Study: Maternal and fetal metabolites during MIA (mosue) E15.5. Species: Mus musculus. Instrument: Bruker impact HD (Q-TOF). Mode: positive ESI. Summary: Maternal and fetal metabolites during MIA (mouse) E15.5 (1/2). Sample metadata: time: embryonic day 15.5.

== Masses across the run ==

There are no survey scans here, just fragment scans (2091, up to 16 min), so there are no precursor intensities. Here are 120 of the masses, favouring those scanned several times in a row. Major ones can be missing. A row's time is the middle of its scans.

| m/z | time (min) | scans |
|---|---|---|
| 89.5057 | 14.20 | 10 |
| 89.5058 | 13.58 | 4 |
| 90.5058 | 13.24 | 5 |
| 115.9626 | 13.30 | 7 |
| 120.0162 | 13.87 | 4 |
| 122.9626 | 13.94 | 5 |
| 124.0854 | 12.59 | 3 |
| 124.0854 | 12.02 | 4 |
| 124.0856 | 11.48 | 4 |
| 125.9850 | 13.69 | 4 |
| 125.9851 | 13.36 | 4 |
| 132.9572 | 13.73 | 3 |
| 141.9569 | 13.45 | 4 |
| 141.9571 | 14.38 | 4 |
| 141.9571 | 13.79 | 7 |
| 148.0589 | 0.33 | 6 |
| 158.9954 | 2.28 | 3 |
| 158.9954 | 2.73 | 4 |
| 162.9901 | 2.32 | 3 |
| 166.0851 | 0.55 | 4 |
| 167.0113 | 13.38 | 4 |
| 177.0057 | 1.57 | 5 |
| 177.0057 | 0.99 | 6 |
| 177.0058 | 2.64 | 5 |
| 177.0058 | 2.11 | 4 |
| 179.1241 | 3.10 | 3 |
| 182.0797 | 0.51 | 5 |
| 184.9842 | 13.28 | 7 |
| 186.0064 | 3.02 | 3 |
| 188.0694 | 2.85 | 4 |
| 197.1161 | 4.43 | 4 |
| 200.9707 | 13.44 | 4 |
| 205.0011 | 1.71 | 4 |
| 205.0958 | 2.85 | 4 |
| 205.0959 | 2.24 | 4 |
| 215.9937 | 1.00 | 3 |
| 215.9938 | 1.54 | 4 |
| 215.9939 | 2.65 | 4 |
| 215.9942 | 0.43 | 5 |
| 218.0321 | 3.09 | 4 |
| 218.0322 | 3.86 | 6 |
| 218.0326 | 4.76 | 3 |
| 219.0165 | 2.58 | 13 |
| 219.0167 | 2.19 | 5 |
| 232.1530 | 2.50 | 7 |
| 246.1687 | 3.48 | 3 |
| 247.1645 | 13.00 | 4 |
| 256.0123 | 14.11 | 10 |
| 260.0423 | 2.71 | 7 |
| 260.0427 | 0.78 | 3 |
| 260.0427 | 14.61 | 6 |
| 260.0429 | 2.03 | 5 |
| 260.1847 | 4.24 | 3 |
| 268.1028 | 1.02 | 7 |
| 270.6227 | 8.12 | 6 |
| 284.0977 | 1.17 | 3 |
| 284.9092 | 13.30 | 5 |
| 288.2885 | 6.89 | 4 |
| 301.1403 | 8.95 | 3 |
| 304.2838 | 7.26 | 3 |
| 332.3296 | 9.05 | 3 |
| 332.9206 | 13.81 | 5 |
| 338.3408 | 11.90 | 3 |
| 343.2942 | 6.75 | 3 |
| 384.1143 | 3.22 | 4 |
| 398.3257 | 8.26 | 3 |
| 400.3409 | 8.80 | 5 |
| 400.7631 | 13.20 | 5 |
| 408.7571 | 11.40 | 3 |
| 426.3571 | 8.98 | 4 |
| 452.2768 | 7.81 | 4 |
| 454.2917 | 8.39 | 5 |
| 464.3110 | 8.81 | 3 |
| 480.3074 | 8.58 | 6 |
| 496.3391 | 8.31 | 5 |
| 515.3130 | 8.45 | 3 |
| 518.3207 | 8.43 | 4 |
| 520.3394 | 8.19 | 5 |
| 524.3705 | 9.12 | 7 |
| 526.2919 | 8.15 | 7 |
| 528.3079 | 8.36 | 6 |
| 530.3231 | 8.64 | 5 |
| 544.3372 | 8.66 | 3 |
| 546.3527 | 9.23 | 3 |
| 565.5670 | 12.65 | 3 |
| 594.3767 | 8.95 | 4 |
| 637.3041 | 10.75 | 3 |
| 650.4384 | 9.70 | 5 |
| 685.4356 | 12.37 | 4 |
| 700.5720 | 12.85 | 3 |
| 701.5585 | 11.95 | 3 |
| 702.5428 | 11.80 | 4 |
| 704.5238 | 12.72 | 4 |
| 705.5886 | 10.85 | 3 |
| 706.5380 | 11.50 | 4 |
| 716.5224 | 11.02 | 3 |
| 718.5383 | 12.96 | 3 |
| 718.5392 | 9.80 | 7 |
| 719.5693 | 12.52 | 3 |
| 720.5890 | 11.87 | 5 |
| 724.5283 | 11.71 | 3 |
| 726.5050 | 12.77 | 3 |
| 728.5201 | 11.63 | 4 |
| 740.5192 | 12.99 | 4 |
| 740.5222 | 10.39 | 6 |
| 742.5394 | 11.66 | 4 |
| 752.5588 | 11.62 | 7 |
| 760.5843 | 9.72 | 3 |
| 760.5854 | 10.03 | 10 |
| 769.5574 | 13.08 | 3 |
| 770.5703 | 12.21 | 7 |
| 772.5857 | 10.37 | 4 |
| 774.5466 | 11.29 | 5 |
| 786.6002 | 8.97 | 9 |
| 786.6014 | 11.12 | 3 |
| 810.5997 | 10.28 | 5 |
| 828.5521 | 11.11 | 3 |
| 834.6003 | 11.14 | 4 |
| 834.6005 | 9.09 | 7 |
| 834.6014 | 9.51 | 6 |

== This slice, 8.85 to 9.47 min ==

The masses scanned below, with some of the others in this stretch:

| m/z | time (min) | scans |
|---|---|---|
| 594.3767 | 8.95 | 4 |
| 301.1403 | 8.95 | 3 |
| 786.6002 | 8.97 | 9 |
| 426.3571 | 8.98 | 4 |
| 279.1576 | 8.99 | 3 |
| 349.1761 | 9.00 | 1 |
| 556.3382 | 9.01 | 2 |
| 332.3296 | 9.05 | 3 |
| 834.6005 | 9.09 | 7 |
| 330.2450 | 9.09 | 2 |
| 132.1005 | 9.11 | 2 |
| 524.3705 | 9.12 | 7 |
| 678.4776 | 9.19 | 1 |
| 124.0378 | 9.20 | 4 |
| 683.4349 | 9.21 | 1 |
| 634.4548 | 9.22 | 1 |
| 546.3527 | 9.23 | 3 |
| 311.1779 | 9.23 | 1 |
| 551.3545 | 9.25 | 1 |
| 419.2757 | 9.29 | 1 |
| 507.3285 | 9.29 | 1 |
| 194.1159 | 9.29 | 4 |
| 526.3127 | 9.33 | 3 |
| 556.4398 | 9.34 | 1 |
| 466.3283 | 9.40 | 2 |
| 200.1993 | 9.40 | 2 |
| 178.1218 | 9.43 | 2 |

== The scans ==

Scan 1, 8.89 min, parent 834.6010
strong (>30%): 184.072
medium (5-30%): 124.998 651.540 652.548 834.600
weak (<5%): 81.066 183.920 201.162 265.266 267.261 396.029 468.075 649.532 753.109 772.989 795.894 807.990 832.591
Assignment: [M+H]+ of PC 40:6, C48H84NO8P (rule-based lipid annotation). Only the total of carbons and double bonds is known.
Annotated peaks: 124.998 = C2H6O4P+; 184.072 = C5H15NO4P+; 834.600 = C48H85NO8P+ (precursor)

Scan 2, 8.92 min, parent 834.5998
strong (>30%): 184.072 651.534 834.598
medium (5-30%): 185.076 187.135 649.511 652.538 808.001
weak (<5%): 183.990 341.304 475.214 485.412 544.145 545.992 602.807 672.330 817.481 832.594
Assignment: phosphatidylcholine; PC 40:6; C48H84NO8P; [M+H]+.
Annotated peaks: 184.072 = C5H15NO4P+; 341.304 = C21H41O3+; 651.534 = C43H71O4+

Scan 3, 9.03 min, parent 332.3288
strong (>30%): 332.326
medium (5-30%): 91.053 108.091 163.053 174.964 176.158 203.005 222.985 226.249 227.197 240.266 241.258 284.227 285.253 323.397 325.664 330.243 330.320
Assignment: Tentatively Benzyl-dimethyl-tetradecylammonium, CCCCCCCCCCCCCC[N+](C)(C)Cc1ccccc1 or a related isomer (C23H42N, [M]+).

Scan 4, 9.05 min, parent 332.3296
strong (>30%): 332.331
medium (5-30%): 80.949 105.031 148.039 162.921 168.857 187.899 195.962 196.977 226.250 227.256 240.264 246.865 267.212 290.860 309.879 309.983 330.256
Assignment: Tentative composition C23H42N+.

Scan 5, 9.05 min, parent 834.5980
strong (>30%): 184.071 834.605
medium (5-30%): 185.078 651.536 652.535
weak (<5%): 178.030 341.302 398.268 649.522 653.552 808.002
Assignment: PC 40:6, C48H84NO8P, [M+H]+; phosphatidylcholine by its class-specific fragments.
Annotated peaks: 184.071 = C5H15NO4P+; 185.078 = C9H13O4+; 834.605 = C48H85NO8P+ (precursor)

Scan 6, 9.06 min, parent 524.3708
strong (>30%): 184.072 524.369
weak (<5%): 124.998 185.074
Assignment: Ion formula C26H55NO7P+; adduct and structure open. (p = 1.00). Class: Glycerophospholipids.
Annotated peaks: 184.072 = C5H15NO4P+; 524.369 = C26H55NO7P+ (precursor)

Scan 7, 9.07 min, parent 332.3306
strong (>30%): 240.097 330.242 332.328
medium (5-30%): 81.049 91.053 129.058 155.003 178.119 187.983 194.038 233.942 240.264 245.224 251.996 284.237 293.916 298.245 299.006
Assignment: Tentative composition C23H42N+.

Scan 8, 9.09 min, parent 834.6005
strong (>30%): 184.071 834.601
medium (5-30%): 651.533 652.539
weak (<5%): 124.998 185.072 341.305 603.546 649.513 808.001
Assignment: PC 40:6, C48H84NO8P, [M+H]+; phosphatidylcholine by its class-specific fragments.
Annotated peaks: 124.998 = C2H6O4P+; 184.071 = C5H15NO4P+; 834.601 = C48H85NO8P+ (precursor)

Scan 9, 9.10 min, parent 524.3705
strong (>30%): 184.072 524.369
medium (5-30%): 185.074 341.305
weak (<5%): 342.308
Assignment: Ion formula C26H55NO7P+; adduct and structure open. (p = 1.00). Class: Glycerophospholipids.
Annotated peaks: 184.072 = C5H15NO4P+; 341.305 = C21H41O3+; 524.369 = C26H55NO7P+ (precursor)

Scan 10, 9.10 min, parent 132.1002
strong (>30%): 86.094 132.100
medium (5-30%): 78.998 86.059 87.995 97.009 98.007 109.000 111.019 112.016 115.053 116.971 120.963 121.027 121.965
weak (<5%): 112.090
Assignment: Neutral losses: CH2O2 to 86.094.

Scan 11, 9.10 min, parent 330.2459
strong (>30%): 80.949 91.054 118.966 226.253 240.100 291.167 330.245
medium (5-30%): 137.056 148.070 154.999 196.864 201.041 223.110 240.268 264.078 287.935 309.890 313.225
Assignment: Unknown.

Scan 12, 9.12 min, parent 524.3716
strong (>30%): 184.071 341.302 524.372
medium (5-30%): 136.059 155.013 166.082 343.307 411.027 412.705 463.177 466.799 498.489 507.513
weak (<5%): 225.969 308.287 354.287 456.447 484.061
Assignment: Tentative composition C26H55NO7P+. (p = 0.61). Class: Glycerophospholipids.
Annotated peaks: 136.059 = C4H10NO4+; 184.071 = C5H15NO4P+; 341.302 = C21H41O3+; 524.372 = C26H55NO7P+ (precursor)

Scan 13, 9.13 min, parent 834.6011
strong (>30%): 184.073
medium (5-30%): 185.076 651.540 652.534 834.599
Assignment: Fragments are those of a phosphatidylcholine. Mass fits PC 40:6, C48H84NO8P, as [M+H]+.
Annotated peaks: 652.534 = C39H75NO4P+; 834.599 = C48H85NO8P+ (precursor)

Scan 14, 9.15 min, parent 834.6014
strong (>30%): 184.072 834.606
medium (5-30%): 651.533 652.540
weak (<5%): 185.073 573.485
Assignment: [M+H]+ of PC 40:6, C48H84NO8P (rule-based lipid annotation).
Annotated peaks: 184.072 = C5H15NO4P+

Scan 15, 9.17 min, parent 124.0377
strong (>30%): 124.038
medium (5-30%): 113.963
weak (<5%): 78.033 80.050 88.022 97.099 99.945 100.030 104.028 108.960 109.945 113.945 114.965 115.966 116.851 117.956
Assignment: Unassigned.

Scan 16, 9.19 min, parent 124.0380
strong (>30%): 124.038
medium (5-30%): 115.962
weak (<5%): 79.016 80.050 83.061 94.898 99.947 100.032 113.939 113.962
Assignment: Neutral losses: CH3NO to 79.016.

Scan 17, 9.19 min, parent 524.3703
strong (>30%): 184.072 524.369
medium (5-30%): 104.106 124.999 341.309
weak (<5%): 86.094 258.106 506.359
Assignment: Lipid: LPC 18:0 (C26H54NO7P, [M+H]+).
Annotated peaks: 86.094 = C5H12N+; 104.106 = C5H14NO+; 124.999 = C2H6O4P+; 184.072 = C5H15NO4P+; 506.359 = C26H53NO6P+ (H2O lost); 524.369 = C26H55NO7P+ (precursor)

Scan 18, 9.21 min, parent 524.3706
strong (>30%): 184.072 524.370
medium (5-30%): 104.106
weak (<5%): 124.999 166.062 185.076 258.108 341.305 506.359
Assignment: Lipid: LPC 18:0 (C26H54NO7P, [M+H]+).
Annotated peaks: 104.106 = C5H14NO+; 124.999 = C2H6O4P+; 184.072 = C5H15NO4P+; 506.359 = C26H53NO6P+ (H2O lost); 524.370 = C26H55NO7P+ (precursor)

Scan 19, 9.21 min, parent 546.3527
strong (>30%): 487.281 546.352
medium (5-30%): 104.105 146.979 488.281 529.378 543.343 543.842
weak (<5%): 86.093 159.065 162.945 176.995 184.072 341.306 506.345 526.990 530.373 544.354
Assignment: Ion formula C26H54NNaO7P+; adduct and structure open.

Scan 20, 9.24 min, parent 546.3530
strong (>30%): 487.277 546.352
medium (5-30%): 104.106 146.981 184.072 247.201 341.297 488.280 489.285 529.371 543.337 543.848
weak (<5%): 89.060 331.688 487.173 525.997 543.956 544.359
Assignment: Tentatively the lipid LPC 18:0 (C26H54NO7P, [M+Na]+). (p = 0.56).
Annotated peaks: 104.106 = C5H14NO+; 146.981 = C2H5NaO4P+; 247.201 = C15H28NaO+; 487.277 = C23H45NaO7P+ (C3H9N lost); 546.352 = C26H54NNaO7P+ (precursor)

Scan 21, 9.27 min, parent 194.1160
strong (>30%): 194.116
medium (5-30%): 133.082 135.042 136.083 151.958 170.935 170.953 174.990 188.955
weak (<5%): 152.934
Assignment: Tentative composition C11H16NO2+. A better scan would help confirm this.

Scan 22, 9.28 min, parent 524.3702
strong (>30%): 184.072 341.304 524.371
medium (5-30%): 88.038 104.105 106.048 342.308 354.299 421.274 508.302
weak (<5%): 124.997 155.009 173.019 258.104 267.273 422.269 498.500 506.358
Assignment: lysophosphatidylcholine; LPC 18:0; C26H54NO7P; [M+H]+.
Annotated peaks: 88.038 = C3H6NO2+; 104.105 = C5H14NO+; 106.048 = C3H8NO3+; 155.009 = C3H8O5P+; 173.019 = C3H10O6P+; 184.072 = C5H15NO4P+; 341.304 = C21H41O3+; 354.299 = C21H40NO3+; 506.358 = C26H53NO6P+ (H2O lost); 524.371 = C26H55NO7P+ (precursor)

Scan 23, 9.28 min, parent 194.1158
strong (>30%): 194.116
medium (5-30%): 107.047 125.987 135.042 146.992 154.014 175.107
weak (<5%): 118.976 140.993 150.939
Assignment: Tentative composition C11H16NO2+. A better scan would help confirm this.

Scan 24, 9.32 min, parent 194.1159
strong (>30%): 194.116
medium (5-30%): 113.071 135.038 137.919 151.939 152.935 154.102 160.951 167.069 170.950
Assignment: Tentative composition C11H16NO2+. A better scan would help confirm this.

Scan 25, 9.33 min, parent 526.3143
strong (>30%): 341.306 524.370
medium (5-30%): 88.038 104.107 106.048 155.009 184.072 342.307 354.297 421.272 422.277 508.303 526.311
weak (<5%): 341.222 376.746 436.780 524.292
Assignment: Lipid LPS 18:0 (C24H48NO9P, [M+H]+); chains and positions are not fixed. (p = 0.92).
Annotated peaks: 88.038 = C3H6NO2+; 104.107 = C5H14NO+; 106.048 = C3H8NO3+; 155.009 = C3H8O5P+; 184.072 = C5H15NO4P+; 341.306 = C21H41O3+; 354.297 = C21H40NO3+; 421.272 = C21H42O6P+; 508.303 = C24H47NO8P+ (H2O lost); 526.311 = C24H49NO9P+ (precursor)

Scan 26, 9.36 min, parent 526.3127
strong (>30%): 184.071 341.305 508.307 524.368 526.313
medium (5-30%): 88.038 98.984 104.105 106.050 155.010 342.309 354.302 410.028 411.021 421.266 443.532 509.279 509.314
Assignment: Likely the lipid LPS 18:0 (C24H48NO9P, [M+H]+). (p = 0.83).
Annotated peaks: 88.038 = C3H6NO2+; 98.984 = H4O4P+; 104.105 = C5H14NO+; 106.050 = C3H8NO3+; 155.010 = C3H8O5P+; 184.071 = C5H15NO4P+; 341.305 = C21H41O3+; 421.266 = C21H42O6P+; 526.313 = C24H49NO9P+ (precursor)

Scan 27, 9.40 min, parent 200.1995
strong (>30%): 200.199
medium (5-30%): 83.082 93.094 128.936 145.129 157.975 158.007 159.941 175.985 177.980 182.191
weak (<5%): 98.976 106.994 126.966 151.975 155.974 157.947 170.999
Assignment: Tentative composition C12H26NO+. A better scan would help confirm this.

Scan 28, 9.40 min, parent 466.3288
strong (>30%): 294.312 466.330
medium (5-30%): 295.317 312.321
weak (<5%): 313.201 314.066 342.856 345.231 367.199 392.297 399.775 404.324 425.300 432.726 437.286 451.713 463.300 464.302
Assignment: Tentatively the lipid LPE O-18:1 (C23H48NO6P, [M+H]+). (p = 0.58).
Annotated peaks: 294.312 = C20H40N+; 404.324 = C22H47NO3P+ (CH2O3 lost); 425.300 = C21H46O6P+ (C2H3N lost); 466.330 = C23H49NO6P+ (precursor)

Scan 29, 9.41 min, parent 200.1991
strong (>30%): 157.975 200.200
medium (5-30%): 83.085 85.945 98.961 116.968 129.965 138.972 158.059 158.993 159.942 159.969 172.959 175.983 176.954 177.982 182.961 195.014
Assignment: Tentative composition C12H26NO+. A better scan would help confirm this. Some main peaks are unassigned, so the spectrum may be mixed.

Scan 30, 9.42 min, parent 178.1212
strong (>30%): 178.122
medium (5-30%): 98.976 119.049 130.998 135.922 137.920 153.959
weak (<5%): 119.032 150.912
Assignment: Tentative composition C11H16NO+. A better scan would help confirm this.

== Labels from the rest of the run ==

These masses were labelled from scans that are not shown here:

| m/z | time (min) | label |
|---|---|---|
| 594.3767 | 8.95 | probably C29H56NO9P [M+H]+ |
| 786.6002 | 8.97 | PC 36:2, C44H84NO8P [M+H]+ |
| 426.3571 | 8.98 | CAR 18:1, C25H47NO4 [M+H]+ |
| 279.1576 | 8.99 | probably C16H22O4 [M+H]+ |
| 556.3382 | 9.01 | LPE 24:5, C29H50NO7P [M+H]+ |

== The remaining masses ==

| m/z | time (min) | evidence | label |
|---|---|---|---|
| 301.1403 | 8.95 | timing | probably [M+Na]+ of the molecule that gives 279.1576 (C16H22O4) |
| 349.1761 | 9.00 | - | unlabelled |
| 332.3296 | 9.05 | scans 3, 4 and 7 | tentatively Benzyl-dimethyl-tetradecylammonium or an isomer, C23H42N [M]+, usually a lab contaminant |
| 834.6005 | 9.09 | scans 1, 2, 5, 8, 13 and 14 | PC 40:6, C48H84NO8P [M+H]+ |
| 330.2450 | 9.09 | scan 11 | unlabelled |
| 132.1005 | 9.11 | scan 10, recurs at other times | unlabelled (perhaps background, or a peak's tail) |
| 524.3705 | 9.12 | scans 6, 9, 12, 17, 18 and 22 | LPC 18:0, C26H54NO7P [M+H]+ |
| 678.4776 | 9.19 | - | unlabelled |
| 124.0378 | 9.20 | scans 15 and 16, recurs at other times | unlabelled (perhaps background, or a peak's tail) |
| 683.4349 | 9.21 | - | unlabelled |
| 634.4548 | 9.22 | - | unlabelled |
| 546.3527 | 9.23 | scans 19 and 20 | tentatively LPC 18:0, C26H54NO7P [M+Na]+ |
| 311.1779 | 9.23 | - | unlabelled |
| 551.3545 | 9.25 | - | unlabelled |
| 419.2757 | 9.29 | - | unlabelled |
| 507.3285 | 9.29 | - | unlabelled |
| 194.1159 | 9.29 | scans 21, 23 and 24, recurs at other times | tentatively C11H16NO2+ (perhaps background, or a peak's tail) |
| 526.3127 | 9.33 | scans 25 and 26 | LPS 18:0, C24H48NO9P [M+H]+ |
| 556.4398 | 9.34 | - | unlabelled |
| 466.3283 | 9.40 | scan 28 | tentatively LPE O-18:1, C23H48NO6P [M+H]+ |
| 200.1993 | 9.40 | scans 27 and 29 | tentatively C12H26NO+ |
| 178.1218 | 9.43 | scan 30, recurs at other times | tentatively C11H16NO+ (perhaps background, or a peak's tail) |

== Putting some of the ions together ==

- At 8.99 min, 2 masses probably come from one molecule, C16H22O4: 279.1576 [M+H]+ and 301.1403 [M+Na]+.